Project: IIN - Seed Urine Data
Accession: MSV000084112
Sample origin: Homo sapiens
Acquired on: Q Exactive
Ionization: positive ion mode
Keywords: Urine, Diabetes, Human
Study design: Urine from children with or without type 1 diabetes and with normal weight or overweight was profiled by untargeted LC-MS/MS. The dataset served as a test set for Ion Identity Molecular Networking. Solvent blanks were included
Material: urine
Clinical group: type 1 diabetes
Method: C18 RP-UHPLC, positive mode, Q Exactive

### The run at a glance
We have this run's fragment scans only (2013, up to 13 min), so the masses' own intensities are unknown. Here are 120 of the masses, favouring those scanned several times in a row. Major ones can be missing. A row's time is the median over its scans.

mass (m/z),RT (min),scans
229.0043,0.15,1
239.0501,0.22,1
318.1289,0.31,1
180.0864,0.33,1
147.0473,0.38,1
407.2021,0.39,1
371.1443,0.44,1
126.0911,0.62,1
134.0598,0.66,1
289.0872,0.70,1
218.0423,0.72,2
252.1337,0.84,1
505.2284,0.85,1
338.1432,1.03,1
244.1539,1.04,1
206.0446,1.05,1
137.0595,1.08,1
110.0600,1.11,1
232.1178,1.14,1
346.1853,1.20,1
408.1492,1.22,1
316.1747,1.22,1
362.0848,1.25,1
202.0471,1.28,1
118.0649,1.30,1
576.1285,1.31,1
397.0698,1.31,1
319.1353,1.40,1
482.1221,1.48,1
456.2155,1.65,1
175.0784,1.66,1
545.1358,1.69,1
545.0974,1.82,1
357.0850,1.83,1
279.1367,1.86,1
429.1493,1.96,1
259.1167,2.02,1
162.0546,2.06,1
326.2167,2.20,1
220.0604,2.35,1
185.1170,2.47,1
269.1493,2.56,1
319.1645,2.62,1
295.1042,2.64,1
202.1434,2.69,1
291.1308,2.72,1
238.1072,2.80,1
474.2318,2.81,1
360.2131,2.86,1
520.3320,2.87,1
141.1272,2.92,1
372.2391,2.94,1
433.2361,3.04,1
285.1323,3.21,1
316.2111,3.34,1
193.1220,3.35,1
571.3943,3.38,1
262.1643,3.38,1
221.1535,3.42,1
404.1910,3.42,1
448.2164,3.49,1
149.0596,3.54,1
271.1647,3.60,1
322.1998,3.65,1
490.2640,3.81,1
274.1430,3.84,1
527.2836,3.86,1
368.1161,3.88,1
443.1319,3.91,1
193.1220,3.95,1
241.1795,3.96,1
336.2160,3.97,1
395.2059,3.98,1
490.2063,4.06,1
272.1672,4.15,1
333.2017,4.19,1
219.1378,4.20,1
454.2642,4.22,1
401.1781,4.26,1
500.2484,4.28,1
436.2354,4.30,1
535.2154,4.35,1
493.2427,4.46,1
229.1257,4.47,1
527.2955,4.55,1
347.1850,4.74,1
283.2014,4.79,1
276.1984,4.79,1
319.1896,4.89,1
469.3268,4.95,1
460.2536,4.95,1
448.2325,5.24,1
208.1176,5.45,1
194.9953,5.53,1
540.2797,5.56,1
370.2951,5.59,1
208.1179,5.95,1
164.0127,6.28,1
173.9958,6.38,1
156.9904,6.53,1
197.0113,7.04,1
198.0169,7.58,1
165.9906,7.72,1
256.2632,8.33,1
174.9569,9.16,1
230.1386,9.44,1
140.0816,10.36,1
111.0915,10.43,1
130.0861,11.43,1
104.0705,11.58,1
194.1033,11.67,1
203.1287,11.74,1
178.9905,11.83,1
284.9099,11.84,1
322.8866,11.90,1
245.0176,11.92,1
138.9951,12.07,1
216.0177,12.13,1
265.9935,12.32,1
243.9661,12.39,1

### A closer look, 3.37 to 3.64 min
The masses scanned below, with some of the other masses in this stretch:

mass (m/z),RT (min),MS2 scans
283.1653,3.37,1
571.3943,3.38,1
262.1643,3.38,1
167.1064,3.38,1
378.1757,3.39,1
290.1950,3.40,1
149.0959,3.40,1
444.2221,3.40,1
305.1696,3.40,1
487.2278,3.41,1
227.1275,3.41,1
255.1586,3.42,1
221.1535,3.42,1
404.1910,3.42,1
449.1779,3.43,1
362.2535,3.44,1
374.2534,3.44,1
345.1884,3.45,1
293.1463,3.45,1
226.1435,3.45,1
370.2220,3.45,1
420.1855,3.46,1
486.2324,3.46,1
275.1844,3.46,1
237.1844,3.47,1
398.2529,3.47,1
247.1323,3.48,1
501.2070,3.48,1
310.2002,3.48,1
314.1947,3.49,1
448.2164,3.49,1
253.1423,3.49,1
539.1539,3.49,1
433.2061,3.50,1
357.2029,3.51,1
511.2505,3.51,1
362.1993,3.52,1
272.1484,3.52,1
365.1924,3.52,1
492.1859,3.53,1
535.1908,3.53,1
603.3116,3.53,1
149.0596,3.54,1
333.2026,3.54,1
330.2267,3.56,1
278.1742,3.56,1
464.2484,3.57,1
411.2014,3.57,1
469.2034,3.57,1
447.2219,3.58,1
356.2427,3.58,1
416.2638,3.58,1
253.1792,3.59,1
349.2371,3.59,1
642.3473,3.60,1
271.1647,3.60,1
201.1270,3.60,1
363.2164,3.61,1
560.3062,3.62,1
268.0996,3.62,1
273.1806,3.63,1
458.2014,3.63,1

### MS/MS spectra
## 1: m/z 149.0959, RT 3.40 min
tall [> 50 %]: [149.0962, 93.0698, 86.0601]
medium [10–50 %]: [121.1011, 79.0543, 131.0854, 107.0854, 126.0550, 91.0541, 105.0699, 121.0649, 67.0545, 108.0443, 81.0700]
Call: Composition C10H13O+; not identified further.
Assigned peaks:
  m/z 67.0545 C5H7+ (loss of C5H6O)
  m/z 79.0543 C6H7+ (loss of C4H6O)
  m/z 81.0700 C6H9+ (loss of C4H4O)
  m/z 91.0541 C7H7+ (loss of C3H6O)
  m/z 93.0698 C7H9+ (loss of C3H4O)
  m/z 105.0699 C8H9+ (loss of C2H4O)
  m/z 107.0854 C8H11+ (loss of C2H2O)
  m/z 121.0649 C8H9O+ (loss of C2H4)
  m/z 121.1011 C9H13+ (loss of CO)
  m/z 131.0854 C10H11+ (loss of H2O)
  m/z 149.0962 C10H13O+ precursor

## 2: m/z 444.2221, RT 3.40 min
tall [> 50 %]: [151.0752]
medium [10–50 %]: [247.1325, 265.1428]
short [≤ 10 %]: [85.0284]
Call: Likely formula C21H30O9 ([M+NH4]+, ion C21H34NO9+).
Chance of each structure for C21H30O9 [M+NH4]+:
  gamma-CEHC Glc, Cc1c(OC2OC(CO)C(O)C(O)C2O)cc2c(c1C)OC(C)(CCC(=O)O)CC2, p=0.37
  not listed, p=0.63
Assigned peaks:
  m/z 85.0284 C4H5O2+
  m/z 151.0752 C9H11O2+
  m/z 247.1325 C15H19O3+ (loss of C6H15NO6)
  m/z 265.1428 C15H21O4+ (loss of C6H13NO5)

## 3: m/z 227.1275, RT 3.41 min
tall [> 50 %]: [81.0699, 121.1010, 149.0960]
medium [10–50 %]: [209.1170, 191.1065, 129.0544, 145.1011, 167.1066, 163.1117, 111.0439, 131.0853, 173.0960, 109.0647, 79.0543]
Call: Composition C12H19O4+; not identified further.
Assigned peaks:
  m/z 79.0543 C6H7+ (loss of C6H12O4)
  m/z 81.0699 C6H9+ (loss of C6H10O4)
  m/z 109.0647 C7H9O+ (loss of C5H10O3)
  m/z 111.0439 C6H7O2+ (loss of C6H12O2)
  m/z 121.1010 C9H13+ (loss of C3H6O4)
  m/z 129.0544 C6H9O3+ (loss of C6H10O)
  m/z 131.0853 C10H11+
  m/z 145.1011 C11H13+
  m/z 149.0960 C10H13O+ (loss of C2H6O3)
  m/z 163.1117 C11H15O+ (loss of CH2O2 + H2O)
  m/z 167.1066 C10H15O2+ (loss of C2H4O2)
  m/z 173.0960 C12H13O+ (loss of 3 H2O)
  m/z 191.1065 C12H15O2+ (loss of 2 H2O)
  m/z 209.1170 C12H17O3+ (loss of H2O)

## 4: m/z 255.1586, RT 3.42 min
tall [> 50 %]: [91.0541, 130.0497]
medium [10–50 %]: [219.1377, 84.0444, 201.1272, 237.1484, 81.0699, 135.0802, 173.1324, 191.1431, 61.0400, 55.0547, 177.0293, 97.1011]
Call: Composition C14H23O4+; not identified further.
Assigned peaks:
  m/z 55.0547 C4H7+
  m/z 81.0699 C6H9+ (loss of C8H14O4)
  m/z 91.0541 C7H7+ (loss of C7H16O4)
  m/z 97.1011 C7H13+ (loss of C7H10O4)
  m/z 135.0802 C9H11O+ (loss of C5H12O3)
  m/z 173.1324 C13H17+
  m/z 191.1431 C13H19O+ (loss of CH2O2 + H2O)
  m/z 201.1272 C14H17O+ (loss of 3 H2O)
  m/z 219.1377 C14H19O2+ (loss of 2 H2O)
  m/z 237.1484 C14H21O3+ (loss of H2O)

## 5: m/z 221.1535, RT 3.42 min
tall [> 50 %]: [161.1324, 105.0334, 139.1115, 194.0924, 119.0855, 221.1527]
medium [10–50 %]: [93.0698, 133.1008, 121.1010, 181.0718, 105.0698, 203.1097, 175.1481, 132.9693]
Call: Composition C14H21O2+; not identified further.
Assigned peaks:
  m/z 93.0698 C7H9+ (loss of C7H12O2)
  m/z 105.0334 C7H5O+ (loss of C7H16O)
  m/z 105.0698 C8H9+ (loss of C6H12O2)
  m/z 119.0855 C9H11+ (loss of C5H10O2)
  m/z 121.1010 C9H13+ (loss of C5H8O2)
  m/z 133.1008 C10H13+ (loss of C4H8O2)
  m/z 139.1115 C9H15O+ (loss of C5H6O)
  m/z 161.1324 C12H17+ (loss of C2H4O2)
  m/z 175.1481 C13H19+ (loss of CH2O2)
  m/z 221.1527 C14H21O2+ precursor

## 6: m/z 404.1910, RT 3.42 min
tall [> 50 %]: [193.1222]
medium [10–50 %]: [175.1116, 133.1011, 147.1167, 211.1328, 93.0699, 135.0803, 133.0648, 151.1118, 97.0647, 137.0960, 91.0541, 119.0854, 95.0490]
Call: Likely formula C18H26O9 ([M+NH4]+, ion C18H30NO9+).
Assigned peaks:
  m/z 91.0541 C7H7+
  m/z 93.0699 C7H9+
  m/z 95.0490 C6H7O+
  m/z 97.0647 C6H9O+
  m/z 119.0854 C9H11+
  m/z 133.0648 C9H9O+
  m/z 133.1011 C10H13+
  m/z 135.0803 C9H11O+
  m/z 137.0960 C9H13O+
  m/z 147.1167 C11H15+
  m/z 151.1118 C10H15O+
  m/z 175.1116 C12H15O+
  m/z 193.1222 C12H17O2+
  m/z 211.1328 C12H19O3+ (loss of C6H11NO6)

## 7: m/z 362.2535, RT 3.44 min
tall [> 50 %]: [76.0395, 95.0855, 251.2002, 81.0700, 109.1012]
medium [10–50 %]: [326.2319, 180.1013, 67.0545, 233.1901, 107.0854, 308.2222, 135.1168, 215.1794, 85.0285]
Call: Likely formula C18H35NO6 ([M+H]+, ion C18H36NO6+). Class: Carboxylic acids and derivatives.
Chance of each structure for C18H35NO6 [M+H]+:
  O=C(O)CNC(=O)CCCCCCCC(O)C(O)CCCCCCO (in silico), p=0.16
  not listed, p=0.84
Assigned peaks:
  m/z 67.0545 C5H7+
  m/z 76.0395 C2H6NO2+
  m/z 81.0700 C6H9+
  m/z 85.0285 C4H5O2+
  m/z 95.0855 C7H11+
  m/z 107.0854 C8H11+
  m/z 109.1012 C8H13+
  m/z 135.1168 C10H15+
  m/z 180.1013 C10H14NO2+
  m/z 215.1794 C16H23+
  m/z 233.1901 C16H25O+
  m/z 251.2002 C16H27O2+
  m/z 308.2222 C18H30NO3+ (loss of 3 H2O)
  m/z 326.2319 C18H32NO4+ (loss of 2 H2O)

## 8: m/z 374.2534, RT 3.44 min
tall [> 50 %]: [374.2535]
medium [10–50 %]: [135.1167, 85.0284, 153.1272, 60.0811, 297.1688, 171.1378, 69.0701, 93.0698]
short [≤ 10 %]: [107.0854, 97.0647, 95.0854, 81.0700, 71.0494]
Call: Lipid: CAR 12:1;O2 (C19H35NO6, [M+H]+). The places of the oxygens and of any double bond are not determined.
Assigned peaks:
  m/z 60.0811 C3H10N+
  m/z 69.0701 C5H9+
  m/z 71.0494 C4H7O+
  m/z 81.0700 C6H9+
  m/z 85.0284 C4H5O2+
  m/z 93.0698 C7H9+
  m/z 95.0854 C7H11+
  m/z 97.0647 C6H9O+
  m/z 107.0854 C8H11+
  m/z 135.1167 C10H15+
  m/z 153.1272 C10H17O+
  m/z 171.1378 C10H19O2+
  m/z 297.1688 C16H25O5+
  m/z 374.2535 C19H36NO6+ precursor

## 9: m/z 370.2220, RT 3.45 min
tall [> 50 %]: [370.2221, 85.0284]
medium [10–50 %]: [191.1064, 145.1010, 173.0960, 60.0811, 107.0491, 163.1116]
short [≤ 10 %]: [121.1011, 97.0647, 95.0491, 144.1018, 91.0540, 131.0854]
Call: CAR 12:3;O2, C19H31NO6, [M+H]+; acylcarnitine by its class-specific fragments.
Assigned peaks:
  m/z 60.0811 C3H10N+
  m/z 85.0284 C4H5O2+
  m/z 91.0540 C7H7+
  m/z 95.0491 C6H7O+
  m/z 97.0647 C6H9O+
  m/z 107.0491 C7H7O+
  m/z 121.1011 C9H13+
  m/z 131.0854 C10H11+
  m/z 144.1018 C7H14NO2+
  m/z 145.1010 C11H13+
  m/z 163.1116 C11H15O+
  m/z 173.0960 C12H13O+
  m/z 191.1064 C12H15O2+ (loss of C7H17NO4)
  m/z 370.2221 C19H32NO6+ precursor

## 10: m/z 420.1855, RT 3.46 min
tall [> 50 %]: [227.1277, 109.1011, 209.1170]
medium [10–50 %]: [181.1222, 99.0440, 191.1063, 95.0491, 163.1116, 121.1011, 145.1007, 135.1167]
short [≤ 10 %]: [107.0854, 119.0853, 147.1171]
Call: Likely formula C18H26O10 ([M+NH4]+, ion C18H30NO10+).
Assigned peaks:
  m/z 95.0491 C6H7O+
  m/z 99.0440 C5H7O2+
  m/z 107.0854 C8H11+
  m/z 109.1011 C8H13+
  m/z 119.0853 C9H11+
  m/z 121.1011 C9H13+
  m/z 135.1167 C10H15+
  m/z 145.1007 C11H13+
  m/z 147.1171 C11H15+
  m/z 163.1116 C11H15O+
  m/z 181.1222 C11H17O2+
  m/z 191.1063 C12H15O2+
  m/z 209.1170 C12H17O3+
  m/z 227.1277 C12H19O4+ (loss of C6H11NO6)

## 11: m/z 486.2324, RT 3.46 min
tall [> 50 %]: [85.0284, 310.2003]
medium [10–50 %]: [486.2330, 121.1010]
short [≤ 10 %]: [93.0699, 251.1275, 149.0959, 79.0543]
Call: Likely formula C23H35NO10 ([M+H]+, ion C23H36NO10+). Class: Fatty Acyls.
Assigned peaks:
  m/z 79.0543 C6H7+
  m/z 85.0284 C4H5O2+
  m/z 93.0699 C7H9+
  m/z 121.1010 C9H13+
  m/z 149.0959 C10H13O+
  m/z 251.1275 C14H19O4+
  m/z 310.2003 C17H28NO4+ (loss of C6H8O6)
  m/z 486.2330 C23H36NO10+ precursor

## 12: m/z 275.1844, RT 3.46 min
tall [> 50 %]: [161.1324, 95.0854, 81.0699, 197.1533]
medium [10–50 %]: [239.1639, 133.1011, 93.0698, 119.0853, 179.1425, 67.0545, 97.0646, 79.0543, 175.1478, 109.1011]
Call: Likely formula C14H26O5 ([M+H]+, ion C14H27O5+).
Assigned peaks:
  m/z 67.0545 C5H7+
  m/z 79.0543 C6H7+
  m/z 81.0699 C6H9+ (loss of C8H18O5)
  m/z 93.0698 C7H9+
  m/z 95.0854 C7H11+ (loss of C7H16O5)
  m/z 97.0646 C6H9O+ (loss of C8H18O4)
  m/z 109.1011 C8H13+ (loss of C6H14O5)
  m/z 119.0853 C9H11+
  m/z 133.1011 C10H13+
  m/z 161.1324 C12H17+
  m/z 175.1478 C13H19+
  m/z 179.1425 C12H19O+
  m/z 197.1533 C12H21O2+ (loss of C2H6O3)
  m/z 239.1639 C14H23O3+ (loss of 2 H2O)

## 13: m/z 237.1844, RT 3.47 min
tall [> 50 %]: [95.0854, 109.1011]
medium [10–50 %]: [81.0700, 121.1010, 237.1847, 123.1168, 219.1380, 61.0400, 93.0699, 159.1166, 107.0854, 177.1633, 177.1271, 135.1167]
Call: Composition C15H25O2+; not identified further.
Assigned peaks:
  m/z 81.0700 C6H9+ (loss of C9H16O2)
  m/z 93.0699 C7H9+ (loss of C8H16O2)
  m/z 95.0854 C7H11+ (loss of C8H14O2)
  m/z 107.0854 C8H11+ (loss of C7H14O2)
  m/z 109.1011 C8H13+ (loss of C7H12O2)
  m/z 121.1010 C9H13+ (loss of C6H12O2)
  m/z 123.1168 C9H15+ (loss of C6H10O2)
  m/z 135.1167 C10H15+ (loss of C5H10O2)
  m/z 159.1166 C12H15+
  m/z 177.1271 C12H17O+ (loss of C3H8O)
  m/z 177.1633 C13H21+ (loss of C2H4O2)
  m/z 237.1847 C15H25O2+ precursor

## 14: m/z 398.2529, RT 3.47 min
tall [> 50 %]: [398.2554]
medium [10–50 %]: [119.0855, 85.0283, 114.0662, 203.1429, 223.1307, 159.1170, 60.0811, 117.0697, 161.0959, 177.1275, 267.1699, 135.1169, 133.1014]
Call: Lipid: CAR 14:3;O2 (C21H35NO6, [M+H]+).
Assigned peaks:
  m/z 60.0811 C3H10N+
  m/z 85.0283 C4H5O2+
  m/z 117.0697 C9H9+
  m/z 119.0855 C9H11+
  m/z 133.1014 C10H13+
  m/z 135.1169 C10H15+
  m/z 159.1170 C12H15+
  m/z 161.0959 C11H13O+
  m/z 177.1275 C12H17O+
  m/z 203.1429 C14H19O+ (loss of C7H17NO5)
  m/z 398.2554 C21H36NO6+ precursor

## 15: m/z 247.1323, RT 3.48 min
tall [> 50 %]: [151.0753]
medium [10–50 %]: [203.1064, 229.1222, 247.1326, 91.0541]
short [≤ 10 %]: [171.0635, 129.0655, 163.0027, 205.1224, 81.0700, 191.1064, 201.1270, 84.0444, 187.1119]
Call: Composition C15H19O3+; not identified further. Class: Benzopyrans.
Assigned peaks:
  m/z 81.0700 C6H9+ (loss of C9H10O3)
  m/z 91.0541 C7H7+ (loss of C8H12O3)
  m/z 151.0753 C9H11O2+ (loss of C6H8O)
  m/z 187.1119 C13H15O+ (loss of C2H4O2)
  m/z 191.1064 C12H15O2+ (loss of C3H4O)
  m/z 201.1270 C14H17O+ (loss of CH2O2)
  m/z 203.1064 C13H15O2+ (loss of C2H4O)
  m/z 205.1224 C13H17O2+ (loss of C2H2O)
  m/z 229.1222 C15H17O2+ (loss of H2O)
  m/z 247.1326 C15H19O3+ precursor

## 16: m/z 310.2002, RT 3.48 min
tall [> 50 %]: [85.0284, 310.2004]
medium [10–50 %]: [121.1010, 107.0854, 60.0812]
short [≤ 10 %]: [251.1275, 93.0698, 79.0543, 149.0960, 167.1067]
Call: [M+H]+ of CAR 10:3, C17H27NO4 (rule-based lipid annotation). The chain is known only by its carbons and double bonds.
Assigned peaks:
  m/z 60.0812 C3H10N+
  m/z 79.0543 C6H7+
  m/z 85.0284 C4H5O2+
  m/z 93.0698 C7H9+
  m/z 107.0854 C8H11+
  m/z 121.1010 C9H13+ (loss of C8H15NO4)
  m/z 149.0960 C10H13O+ (loss of C7H15NO3)
  m/z 167.1067 C10H15O2+ (loss of C7H13NO2)
  m/z 251.1275 C14H19O4+ (loss of C3H9N)
  m/z 310.2004 C17H28NO4+ precursor

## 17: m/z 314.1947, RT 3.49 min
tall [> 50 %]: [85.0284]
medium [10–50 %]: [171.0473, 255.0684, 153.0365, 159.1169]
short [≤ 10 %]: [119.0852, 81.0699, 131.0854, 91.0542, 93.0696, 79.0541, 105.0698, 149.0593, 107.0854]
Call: [M+H]+ of CAR 9:2;O, C16H27NO5 (rule-based lipid annotation).
Assigned peaks:
  m/z 79.0541 C6H7+
  m/z 81.0699 C6H9+
  m/z 85.0284 C4H5O2+
  m/z 91.0542 C7H7+
  m/z 93.0696 C7H9+
  m/z 105.0698 C8H9+
  m/z 107.0854 C8H11+
  m/z 119.0852 C9H11+ (loss of C7H17NO5)
  m/z 131.0854 C10H11+
  m/z 149.0593 C9H9O2+
  m/z 159.1169 C12H15+

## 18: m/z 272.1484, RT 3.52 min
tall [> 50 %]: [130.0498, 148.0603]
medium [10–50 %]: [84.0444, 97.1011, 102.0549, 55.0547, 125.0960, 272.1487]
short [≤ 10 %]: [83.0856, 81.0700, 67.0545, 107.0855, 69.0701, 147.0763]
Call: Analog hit: 3-hydroxylauroyl glutamic acid | CCCCCCCCCC(O)CC(=O)NC(CCC(=O)O)C(=O)O | [M+H-H2O]+ | delta -56.0626 | -C4H8. Ion formula C13H22NO5+. The scaffold is a hypothesis.
Assigned peaks:
  m/z 55.0547 C4H7+
  m/z 67.0545 C5H7+
  m/z 69.0701 C5H9+
  m/z 81.0700 C6H9+ (loss of C7H13NO5)
  m/z 83.0856 C6H11+ (loss of C7H11NO5)
  m/z 84.0444 C4H6NO+ (loss of C9H16O4)
  m/z 97.1011 C7H13+ (loss of C6H9NO5)
  m/z 102.0549 C4H8NO2+ (loss of C9H14O3)
  m/z 107.0855 C8H11+ (loss of C5H11NO5)
  m/z 125.0960 C8H13O+ (loss of C5H9NO4)
  m/z 130.0498 C5H8NO3+ (loss of C8H14O2)
  m/z 148.0603 C5H10NO4+ (loss of C8H12O)
  m/z 272.1487 C13H22NO5+ precursor

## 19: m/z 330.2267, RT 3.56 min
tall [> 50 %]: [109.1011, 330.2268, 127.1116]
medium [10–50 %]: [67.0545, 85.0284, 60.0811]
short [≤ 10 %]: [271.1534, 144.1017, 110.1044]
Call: Likely formula C17H31NO5 ([M+H]+, ion C17H32NO5+).
Assigned peaks:
  m/z 60.0811 C3H10N+
  m/z 67.0545 C5H7+
  m/z 85.0284 C4H5O2+
  m/z 109.1011 C8H13+
  m/z 127.1116 C8H15O+
  m/z 144.1017 C7H14NO2+ (loss of C10H18O3)
  m/z 271.1534 C14H23O5+ (loss of C3H9N)
  m/z 330.2268 C17H32NO5+ precursor

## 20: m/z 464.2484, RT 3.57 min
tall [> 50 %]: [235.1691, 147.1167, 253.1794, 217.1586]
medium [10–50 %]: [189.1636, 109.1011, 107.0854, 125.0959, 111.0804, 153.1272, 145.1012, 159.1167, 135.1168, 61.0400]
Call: Likely formula C21H34O10 ([M+NH4]+, ion C21H38NO10+).
Assigned peaks:
  m/z 107.0854 C8H11+
  m/z 109.1011 C8H13+
  m/z 111.0804 C7H11O+
  m/z 125.0959 C8H13O+
  m/z 135.1168 C10H15+
  m/z 145.1012 C11H13+
  m/z 147.1167 C11H15+
  m/z 153.1272 C10H17O+
  m/z 159.1167 C12H15+
  m/z 189.1636 C14H21+
  m/z 217.1586 C15H21O+
  m/z 235.1691 C15H23O2+
  m/z 253.1794 C15H25O3+

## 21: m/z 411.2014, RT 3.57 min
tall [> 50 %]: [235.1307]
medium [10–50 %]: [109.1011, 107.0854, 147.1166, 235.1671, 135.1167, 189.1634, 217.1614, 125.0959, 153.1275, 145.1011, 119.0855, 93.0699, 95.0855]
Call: Comes out with scan 20, and the two masses fit one molecule, C21H34O10, as [M+NH4]+ there and [M+H-2H2O]+ here. That would make the ion C21H31O8+.
Assigned peaks:
  m/z 93.0699 C7H9+
  m/z 95.0855 C7H11+
  m/z 107.0854 C8H11+
  m/z 109.1011 C8H13+
  m/z 119.0855 C9H11+
  m/z 125.0959 C8H13O+
  m/z 135.1167 C10H15+
  m/z 145.1011 C11H13+
  m/z 147.1166 C11H15+
  m/z 153.1275 C10H17O+
  m/z 189.1634 C14H21+

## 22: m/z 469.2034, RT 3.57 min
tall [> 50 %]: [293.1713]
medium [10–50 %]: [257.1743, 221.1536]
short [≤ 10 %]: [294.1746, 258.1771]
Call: Elutes with scan 20, and together they fit one molecule, C21H34O10, as [M+NH4]+ there and [M+Na]+ here. That would make the ion C21H34NaO10+.
Assigned peaks:
  m/z 221.1536 C14H21O2+
  m/z 257.1743 C14H25O4+
  m/z 293.1713 C15H26NaO4+ (loss of C6H8O6)

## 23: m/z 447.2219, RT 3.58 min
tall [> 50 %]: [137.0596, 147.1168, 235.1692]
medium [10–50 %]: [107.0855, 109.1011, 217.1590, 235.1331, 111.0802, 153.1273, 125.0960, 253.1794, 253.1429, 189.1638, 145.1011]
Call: Appears at about the same time as scan 20, and together they fit one molecule, C21H34O10, as [M+NH4]+ there and [M+H]+ here. The ion is then C21H35O10+.
Assigned peaks:
  m/z 107.0855 C8H11+
  m/z 109.1011 C8H13+
  m/z 111.0802 C7H11O+
  m/z 125.0960 C8H13O+
  m/z 137.0596 C8H9O2+
  m/z 145.1011 C11H13+
  m/z 147.1168 C11H15+
  m/z 153.1273 C10H17O+
  m/z 189.1638 C14H21+
  m/z 217.1590 C15H21O+
  m/z 235.1331 C14H19O3+
  m/z 235.1692 C15H23O2+
  m/z 253.1429 C14H21O4+ (loss of C7H14O6)
  m/z 253.1794 C15H25O3+ (loss of C6H10O7)

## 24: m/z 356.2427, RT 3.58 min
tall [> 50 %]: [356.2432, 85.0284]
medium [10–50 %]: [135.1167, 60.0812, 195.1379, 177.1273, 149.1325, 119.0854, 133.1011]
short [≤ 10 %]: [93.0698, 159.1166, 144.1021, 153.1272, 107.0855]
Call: Level 3: CAR 12:2;O | C19H33NO5 | [M+H]+.
Assigned peaks:
  m/z 60.0812 C3H10N+
  m/z 85.0284 C4H5O2+
  m/z 93.0698 C7H9+
  m/z 107.0855 C8H11+
  m/z 119.0854 C9H11+
  m/z 133.1011 C10H13+
  m/z 135.1167 C10H15+
  m/z 144.1021 C7H14NO2+
  m/z 149.1325 C11H17+
  m/z 153.1272 C10H17O+
  m/z 159.1166 C12H15+
  m/z 177.1273 C12H17O+ (loss of C7H17NO4)
  m/z 195.1379 C12H19O2+ (loss of C7H15NO3)
  m/z 356.2432 C19H34NO5+ precursor

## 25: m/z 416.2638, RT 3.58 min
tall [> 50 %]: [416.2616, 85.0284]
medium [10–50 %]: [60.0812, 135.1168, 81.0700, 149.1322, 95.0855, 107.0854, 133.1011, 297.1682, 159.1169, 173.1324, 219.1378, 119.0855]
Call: Likely formula C21H37NO7 ([M+H]+, ion C21H38NO7+).
Assigned peaks:
  m/z 60.0812 C3H10N+
  m/z 81.0700 C6H9+
  m/z 85.0284 C4H5O2+
  m/z 95.0855 C7H11+
  m/z 107.0854 C8H11+
  m/z 119.0855 C9H11+
  m/z 133.1011 C10H13+
  m/z 135.1168 C10H15+
  m/z 149.1322 C11H17+
  m/z 159.1169 C12H15+
  m/z 173.1324 C13H17+
  m/z 219.1378 C14H19O2+
  m/z 297.1682 C16H25O5+ (loss of C5H13NO2)
  m/z 416.2616 C21H38NO7+ precursor

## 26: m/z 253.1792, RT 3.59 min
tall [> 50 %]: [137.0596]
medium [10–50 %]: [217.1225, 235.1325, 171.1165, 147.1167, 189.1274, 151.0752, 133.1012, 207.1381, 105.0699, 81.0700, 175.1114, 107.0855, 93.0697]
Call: Composition C15H25O3+; not identified further.
Assigned peaks:
  m/z 81.0700 C6H9+ (loss of C9H16O3)
  m/z 93.0697 C7H9+ (loss of C8H16O3)
  m/z 105.0699 C8H9+ (loss of C7H16O3)
  m/z 107.0855 C8H11+ (loss of C7H14O3)
  m/z 133.1012 C10H13+ (loss of C5H12O3)
  m/z 137.0596 C8H9O2+ (loss of C7H16O)
  m/z 147.1167 C11H15+ (loss of C4H10O3)
  m/z 151.0752 C9H11O2+ (loss of C6H14O)
  m/z 171.1165 C13H15+
  m/z 175.1114 C12H15O+
  m/z 189.1274 C13H17O+
  m/z 207.1381 C13H19O2+ (loss of C2H6O)

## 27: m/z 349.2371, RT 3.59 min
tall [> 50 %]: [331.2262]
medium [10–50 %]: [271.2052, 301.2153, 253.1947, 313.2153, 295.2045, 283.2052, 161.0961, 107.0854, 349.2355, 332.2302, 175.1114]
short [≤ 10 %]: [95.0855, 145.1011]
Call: Composition C21H33O4+; not identified further.
Assigned peaks:
  m/z 95.0855 C7H11+
  m/z 107.0854 C8H11+
  m/z 145.1011 C11H13+
  m/z 161.0961 C11H13O+ (loss of C10H20O3)
  m/z 175.1114 C12H15O+ (loss of C9H18O3)
  m/z 253.1947 C19H25+
  m/z 271.2052 C19H27O+ (loss of C2H6O3)
  m/z 283.2052 C20H27O+
  m/z 295.2045 C21H27O+ (loss of 3 H2O)
  m/z 301.2153 C20H29O2+ (loss of CH4O2)
  m/z 313.2153 C21H29O2+ (loss of 2 H2O)
  m/z 331.2262 C21H31O3+ (loss of H2O)
  m/z 349.2355 C21H33O4+ precursor

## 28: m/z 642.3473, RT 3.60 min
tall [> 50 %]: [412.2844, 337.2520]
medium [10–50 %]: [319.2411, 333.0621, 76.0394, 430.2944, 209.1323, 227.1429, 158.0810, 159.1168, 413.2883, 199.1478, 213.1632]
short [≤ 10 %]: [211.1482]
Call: [M+H]+ of C32H51NO12; a weak lead is CC(CCC(=O)NCC(=O)O)C1CCC2C3C(O)CC4CC(OC5OC(C(=O)O)C(O)C(O)C5O)CCC4(C)C3CC(O)C12C or something close to it.
Chance of each structure for C32H51NO12 [M+H]+:
  CC(CCC(=O)NCC(=O)O)C1CCC2C3C(O)CC4CC(OC5OC(C(=O)O)C(O)C(O)C5O)CCC4(C)C3CC(O)C12C, p=0.19
  CC(CCC(=O)NCC(=O)O)C1CCC2C3CCC4CC(OC5OC(C(=O)O)C(O)C(O)C5O)CC(O)C4(C)C3CC(O)C12C, p=0.04
  CC(CCC(=O)NCC(=O)O)C1CCC2C3C(O)CC4CC(O)CCC4(C)C3CC(OC3OC(C(=O)O)C(O)C(O)C3O)C12C (in silico), p=0.03
  not listed, p=0.74
Assigned peaks:
  m/z 76.0394 C2H6NO2+
  m/z 158.0810 C7H12NO3+
  m/z 159.1168 C12H15+
  m/z 199.1478 C15H19+
  m/z 209.1323 C16H17+
  m/z 211.1482 C16H19+
  m/z 213.1632 C16H21+
  m/z 227.1429 C16H19O+
  m/z 319.2411 C24H31+
  m/z 333.0621 C19H11NO5+•
  m/z 337.2520 C24H33O+
  m/z 412.2844 C26H38NO3+
  m/z 430.2944 C26H40NO4+

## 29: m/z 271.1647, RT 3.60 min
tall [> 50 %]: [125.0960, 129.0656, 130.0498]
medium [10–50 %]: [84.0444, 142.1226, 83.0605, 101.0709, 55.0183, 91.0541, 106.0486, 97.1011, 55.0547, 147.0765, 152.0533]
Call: Composition C13H23N2O4+; not identified further.
Assigned peaks:
  m/z 55.0183 C3H3O+
  m/z 55.0547 C4H7+
  m/z 83.0605 C4H7N2+ (loss of C9H16O4)
  m/z 84.0444 C4H6NO+ (loss of C9H17NO3)
  m/z 91.0541 C7H7+ (loss of C6H16N2O4)
  m/z 97.1011 C7H13+ (loss of C6H10N2O4)
  m/z 101.0709 C4H9N2O+ (loss of C9H14O3)
  m/z 125.0960 C8H13O+ (loss of C5H10N2O3)
  m/z 129.0656 C5H9N2O2+ (loss of C8H14O2)
  m/z 130.0498 C5H8NO3+ (loss of C8H15NO)
  m/z 142.1226 C8H16NO+ (loss of C5H7NO3)
  m/z 147.0765 C5H11N2O3+ (loss of C8H12O)

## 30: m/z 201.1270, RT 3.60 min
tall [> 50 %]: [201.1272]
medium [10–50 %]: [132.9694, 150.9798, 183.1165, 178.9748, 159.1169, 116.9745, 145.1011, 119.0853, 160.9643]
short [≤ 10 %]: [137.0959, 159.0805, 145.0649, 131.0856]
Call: Composition C14H17O+; not identified further. A better scan would help confirm this.

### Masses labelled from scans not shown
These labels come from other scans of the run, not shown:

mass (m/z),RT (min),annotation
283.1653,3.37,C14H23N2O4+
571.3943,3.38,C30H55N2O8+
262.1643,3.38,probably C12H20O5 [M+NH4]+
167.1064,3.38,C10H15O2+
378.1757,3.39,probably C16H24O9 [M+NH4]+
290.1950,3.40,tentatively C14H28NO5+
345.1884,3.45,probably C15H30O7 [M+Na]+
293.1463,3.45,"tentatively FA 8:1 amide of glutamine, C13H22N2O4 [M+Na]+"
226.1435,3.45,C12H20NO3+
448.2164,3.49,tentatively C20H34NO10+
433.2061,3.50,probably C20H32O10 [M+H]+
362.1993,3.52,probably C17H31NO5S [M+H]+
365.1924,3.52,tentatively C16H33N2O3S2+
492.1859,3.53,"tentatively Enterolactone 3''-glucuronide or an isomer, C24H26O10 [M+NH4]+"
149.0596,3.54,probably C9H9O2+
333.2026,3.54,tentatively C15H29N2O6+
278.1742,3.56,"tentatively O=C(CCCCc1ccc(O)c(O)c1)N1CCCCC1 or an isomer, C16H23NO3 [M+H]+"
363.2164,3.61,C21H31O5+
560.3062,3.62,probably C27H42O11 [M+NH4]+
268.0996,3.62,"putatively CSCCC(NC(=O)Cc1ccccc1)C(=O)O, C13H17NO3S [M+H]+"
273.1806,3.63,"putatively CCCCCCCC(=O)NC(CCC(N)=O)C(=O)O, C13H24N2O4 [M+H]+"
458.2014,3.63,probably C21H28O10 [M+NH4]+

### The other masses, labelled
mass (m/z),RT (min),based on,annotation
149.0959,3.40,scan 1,C10H13O+
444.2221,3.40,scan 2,probably C21H30O9 [M+NH4]+
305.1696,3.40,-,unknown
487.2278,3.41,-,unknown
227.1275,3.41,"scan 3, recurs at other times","C12H19O4+ (perhaps background, or a peak's tail)"
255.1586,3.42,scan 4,C14H23O4+
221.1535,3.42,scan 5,C14H21O2+
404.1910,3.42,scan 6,probably C18H26O9 [M+NH4]+
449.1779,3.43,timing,probably [M+Na]+ of the molecule that gives 444.2221 (C21H30O9)
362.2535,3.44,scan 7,probably C18H35NO6 [M+H]+
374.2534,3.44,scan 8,"CAR 12:1;O2, C19H35NO6 [M+H]+"
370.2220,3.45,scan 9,"CAR 12:3;O2, C19H31NO6 [M+H]+"
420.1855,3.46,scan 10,probably C18H26O10 [M+NH4]+
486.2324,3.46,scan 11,probably C23H35NO10 [M+H]+
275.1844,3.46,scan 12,probably C14H26O5 [M+H]+
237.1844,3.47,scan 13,C15H25O2+
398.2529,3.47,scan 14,"CAR 14:3;O2, C21H35NO6 [M+H]+"
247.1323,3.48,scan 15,C15H19O3+
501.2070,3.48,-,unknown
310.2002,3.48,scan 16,"CAR 10:3, C17H27NO4 [M+H]+"
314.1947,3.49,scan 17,"CAR 9:2;O, C16H27NO5 [M+H]+"
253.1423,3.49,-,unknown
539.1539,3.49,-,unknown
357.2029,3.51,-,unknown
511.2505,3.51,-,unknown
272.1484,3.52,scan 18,C13H22NO5+
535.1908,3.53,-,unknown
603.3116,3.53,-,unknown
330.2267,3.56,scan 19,probably C17H31NO5 [M+H]+
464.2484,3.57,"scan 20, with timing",probably [M+NH4]+ of the molecule that gives 447.2219 (C21H34O10)
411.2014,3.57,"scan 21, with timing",probably [M+H-2H2O]+ of the molecule that gives 447.2219 (C21H34O10)
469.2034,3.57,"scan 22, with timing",probably [M+Na]+ of the molecule that gives 447.2219 (C21H34O10)
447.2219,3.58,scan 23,probably C21H34O10 [M+H]+
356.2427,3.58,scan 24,"CAR 12:2;O, C19H33NO5 [M+H]+"
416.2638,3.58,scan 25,probably C21H37NO7 [M+H]+
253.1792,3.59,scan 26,C15H25O3+
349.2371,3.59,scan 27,C21H33O4+
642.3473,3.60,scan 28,"tentatively CC(CCC(=O)NCC(=O)O)C1CCC2C3C(O)CC4CC(OC5OC(C(=O)O)C(O)C(O)C5O)CCC4(C)C3CC(O)C12C or an isomer, C32H51NO12 [M+H]+"
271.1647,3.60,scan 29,C13H23N2O4+
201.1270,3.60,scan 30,probably C14H17O+

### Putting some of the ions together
- At 3.40 min, 2 masses probably come from one molecule, C21H30O9: 444.2221 [M+NH4]+ and 449.1779 [M+Na]+.
- At 3.58 min, 4 masses probably come from one molecule, C21H34O10: 447.2219 [M+H]+, 469.2034 [M+Na]+, 464.2484 [M+NH4]+ and 411.2014 [M+H-2H2O]+.